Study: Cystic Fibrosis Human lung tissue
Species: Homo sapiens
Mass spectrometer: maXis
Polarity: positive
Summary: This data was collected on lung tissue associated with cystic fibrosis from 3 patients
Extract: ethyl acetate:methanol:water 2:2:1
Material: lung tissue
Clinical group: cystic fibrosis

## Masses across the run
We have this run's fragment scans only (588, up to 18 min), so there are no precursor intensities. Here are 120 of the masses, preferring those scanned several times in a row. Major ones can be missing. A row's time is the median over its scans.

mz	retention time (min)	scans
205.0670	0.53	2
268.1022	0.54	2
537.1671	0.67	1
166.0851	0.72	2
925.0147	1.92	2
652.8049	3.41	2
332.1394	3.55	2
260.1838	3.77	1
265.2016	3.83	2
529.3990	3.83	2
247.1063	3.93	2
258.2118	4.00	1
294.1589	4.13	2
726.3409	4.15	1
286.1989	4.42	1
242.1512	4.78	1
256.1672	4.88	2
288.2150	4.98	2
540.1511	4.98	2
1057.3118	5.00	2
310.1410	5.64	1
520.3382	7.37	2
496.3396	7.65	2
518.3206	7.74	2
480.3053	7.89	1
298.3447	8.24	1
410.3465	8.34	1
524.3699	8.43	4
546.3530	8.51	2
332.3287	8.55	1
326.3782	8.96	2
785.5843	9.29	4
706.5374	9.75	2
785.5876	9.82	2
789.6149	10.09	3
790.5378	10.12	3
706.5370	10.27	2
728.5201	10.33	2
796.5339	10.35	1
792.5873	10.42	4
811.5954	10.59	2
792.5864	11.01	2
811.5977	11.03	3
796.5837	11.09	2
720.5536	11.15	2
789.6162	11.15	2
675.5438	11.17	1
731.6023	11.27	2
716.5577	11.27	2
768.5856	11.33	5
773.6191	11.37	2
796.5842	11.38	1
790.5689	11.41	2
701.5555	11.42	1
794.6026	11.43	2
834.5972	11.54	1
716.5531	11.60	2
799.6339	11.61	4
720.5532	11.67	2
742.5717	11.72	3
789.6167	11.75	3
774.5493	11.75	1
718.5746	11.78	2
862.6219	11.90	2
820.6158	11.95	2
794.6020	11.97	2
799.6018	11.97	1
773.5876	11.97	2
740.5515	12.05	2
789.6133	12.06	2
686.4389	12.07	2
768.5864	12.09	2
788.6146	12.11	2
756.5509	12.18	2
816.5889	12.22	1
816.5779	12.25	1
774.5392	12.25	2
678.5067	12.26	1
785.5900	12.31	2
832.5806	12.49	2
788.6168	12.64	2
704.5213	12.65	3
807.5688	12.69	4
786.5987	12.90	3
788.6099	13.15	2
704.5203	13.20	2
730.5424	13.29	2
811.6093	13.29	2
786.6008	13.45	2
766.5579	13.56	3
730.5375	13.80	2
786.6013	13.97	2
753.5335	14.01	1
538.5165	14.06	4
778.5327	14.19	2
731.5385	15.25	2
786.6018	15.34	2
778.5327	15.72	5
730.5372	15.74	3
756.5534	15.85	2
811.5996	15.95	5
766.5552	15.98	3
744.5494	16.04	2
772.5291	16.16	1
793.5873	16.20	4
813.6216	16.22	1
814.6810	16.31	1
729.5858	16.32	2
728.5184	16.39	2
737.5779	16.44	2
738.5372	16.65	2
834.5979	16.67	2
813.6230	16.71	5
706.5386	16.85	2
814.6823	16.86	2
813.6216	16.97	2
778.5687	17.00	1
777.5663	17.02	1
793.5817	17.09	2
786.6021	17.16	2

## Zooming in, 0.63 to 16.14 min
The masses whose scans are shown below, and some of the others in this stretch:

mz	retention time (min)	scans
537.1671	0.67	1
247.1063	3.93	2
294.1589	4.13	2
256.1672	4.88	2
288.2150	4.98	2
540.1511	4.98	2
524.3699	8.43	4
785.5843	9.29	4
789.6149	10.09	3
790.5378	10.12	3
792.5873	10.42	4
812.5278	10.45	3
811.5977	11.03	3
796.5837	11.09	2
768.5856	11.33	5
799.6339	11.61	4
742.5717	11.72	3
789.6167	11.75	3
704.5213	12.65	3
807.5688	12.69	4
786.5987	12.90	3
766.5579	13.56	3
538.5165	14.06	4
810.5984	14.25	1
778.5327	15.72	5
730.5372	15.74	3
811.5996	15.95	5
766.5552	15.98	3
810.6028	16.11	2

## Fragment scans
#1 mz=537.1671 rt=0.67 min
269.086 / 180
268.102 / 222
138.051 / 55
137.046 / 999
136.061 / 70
Ion formula C20H25N8O10+; adduct and structure open. Estimated probability 0.91. Class: Purine nucleosides.

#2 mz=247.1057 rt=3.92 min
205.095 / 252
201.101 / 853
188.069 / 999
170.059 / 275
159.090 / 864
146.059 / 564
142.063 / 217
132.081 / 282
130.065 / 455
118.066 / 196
[M+H]+, C13H14N2O3, CC(=O)NC(Cc1c[nH]c2ccccc12)C(=O)O, N-Acetyltryptophan [level 2]. Compound class: Organic acids and derivatives > Carboxylic acids and derivatives.
Assigned peaks: 201.101 C12H13N2O+; 188.069 C11H10NO2+ (*C(Cc1c[nH]c2ccccc12)C(=O)O); 170.059 C11H8NO+; 159.090 C10H11N2+ tryptophan immonium; 146.059 C9H8NO+; 132.081 C9H10N+ (*Cc1c[nH]c2ccccc12); 130.065 C9H8N+ indolylmethyl (quinolinium); 118.066 C8H8N+ (*c1c[nH]c2ccccc12)

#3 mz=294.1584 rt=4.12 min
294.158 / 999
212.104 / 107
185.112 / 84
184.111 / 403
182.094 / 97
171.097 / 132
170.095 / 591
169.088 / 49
Putatively ondansetron (C18H19N3O, [M+H]+): Cc1nccn1CC1CCc2c(c3ccccc3n2C)C1=O. Class: Organoheterocyclic compounds / Indoles and derivatives.
Assigned peaks: 294.158 C18H20N3O+ precursor; 184.111 C13H14N+; 170.095 C12H12N+

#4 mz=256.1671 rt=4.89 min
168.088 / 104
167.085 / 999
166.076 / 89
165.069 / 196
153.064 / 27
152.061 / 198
Ion formula C17H22NO+; adduct and structure open. Estimated probability 1.00. Class: Benzene and substituted derivatives.
Assigned peaks: 167.085 C13H11+

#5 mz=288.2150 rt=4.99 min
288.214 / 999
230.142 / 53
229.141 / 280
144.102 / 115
Ion formula C15H30NO4+; adduct and structure open. Estimated probability 1.00.
Assigned peaks: 288.214 C15H30NO4+ precursor; 229.141 C12H21O4+; 144.102 C7H14NO2+

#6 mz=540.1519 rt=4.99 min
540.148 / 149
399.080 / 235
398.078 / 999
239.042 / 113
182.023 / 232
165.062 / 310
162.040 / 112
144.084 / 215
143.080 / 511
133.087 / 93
Level 3: C23H27N5O7S | [M+Na]+ | piperacillin or isomer | O=C(NC(C(=O)NC1C(=O)N2C1SC(C)(C)C2C(=O)O)c1ccccc1)N1CCN(CC)C(=O)C1=O. (Organic acids and derivatives / Carboxylic acids and derivatives)

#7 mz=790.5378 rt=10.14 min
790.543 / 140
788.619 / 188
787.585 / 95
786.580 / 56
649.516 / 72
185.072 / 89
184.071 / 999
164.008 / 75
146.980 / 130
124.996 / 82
Ion formula C45H77NO8P+; adduct and structure open. Estimated probability 0.99. Class: Glycerophospholipids.

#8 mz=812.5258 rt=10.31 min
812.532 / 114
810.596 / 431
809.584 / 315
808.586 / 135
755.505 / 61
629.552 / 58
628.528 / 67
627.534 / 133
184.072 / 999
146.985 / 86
Ion formula C45H76NNaO8P+; adduct and structure open. Estimated probability 0.92. Class: Glycerophospholipids. Another ion of the same compound would help confirm this.
Assigned peaks: 146.985 C4H4O4P+

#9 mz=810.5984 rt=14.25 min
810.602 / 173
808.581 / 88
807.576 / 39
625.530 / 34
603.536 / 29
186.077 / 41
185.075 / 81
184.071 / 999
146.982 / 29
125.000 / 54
Ion formula C46H85NO8P+; adduct and structure open. Estimated probability 1.00. Class: Glycerophospholipids.

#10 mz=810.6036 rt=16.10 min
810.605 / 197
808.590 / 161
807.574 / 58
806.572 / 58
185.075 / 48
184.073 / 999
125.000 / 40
Ion C46H85NO8P+, likely [M+H]+ of C46H84NO8P; structure open. Estimated probability 0.93. Class: Glycerophospholipids.

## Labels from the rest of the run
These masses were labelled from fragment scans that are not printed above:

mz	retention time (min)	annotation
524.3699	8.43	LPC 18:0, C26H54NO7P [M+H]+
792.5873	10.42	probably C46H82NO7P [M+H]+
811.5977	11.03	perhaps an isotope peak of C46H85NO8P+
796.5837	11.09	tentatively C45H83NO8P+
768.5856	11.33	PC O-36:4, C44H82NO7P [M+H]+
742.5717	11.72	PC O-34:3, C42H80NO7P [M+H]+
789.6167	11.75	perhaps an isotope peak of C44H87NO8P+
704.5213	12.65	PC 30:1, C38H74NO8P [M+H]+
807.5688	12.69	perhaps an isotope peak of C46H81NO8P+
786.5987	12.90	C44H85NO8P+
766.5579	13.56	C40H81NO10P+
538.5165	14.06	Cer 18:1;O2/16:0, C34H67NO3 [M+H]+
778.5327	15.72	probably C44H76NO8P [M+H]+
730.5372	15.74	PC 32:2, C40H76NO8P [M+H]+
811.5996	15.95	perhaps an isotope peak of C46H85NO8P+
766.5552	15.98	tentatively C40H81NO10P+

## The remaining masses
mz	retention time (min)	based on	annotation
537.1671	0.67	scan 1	C20H25N8O10+
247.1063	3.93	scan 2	putatively N-Acetyltryptophan, C13H14N2O3 [M+H]+
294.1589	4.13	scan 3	putatively ondansetron, C18H19N3O [M+H]+
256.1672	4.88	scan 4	C17H22NO+
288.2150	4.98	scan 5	C15H30NO4+
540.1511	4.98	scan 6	tentatively piperacillin or an isomer, C23H27N5O7S [M+Na]+
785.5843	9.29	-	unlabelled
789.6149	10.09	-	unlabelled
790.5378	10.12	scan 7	C45H77NO8P+
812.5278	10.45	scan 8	probably C45H76NNaO8P+
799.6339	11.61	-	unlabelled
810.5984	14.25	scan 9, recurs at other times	C46H85NO8P+ (perhaps background, or a peak's tail)
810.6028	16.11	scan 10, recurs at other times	probably C46H84NO8P [M+H]+ (perhaps background, or a peak's tail)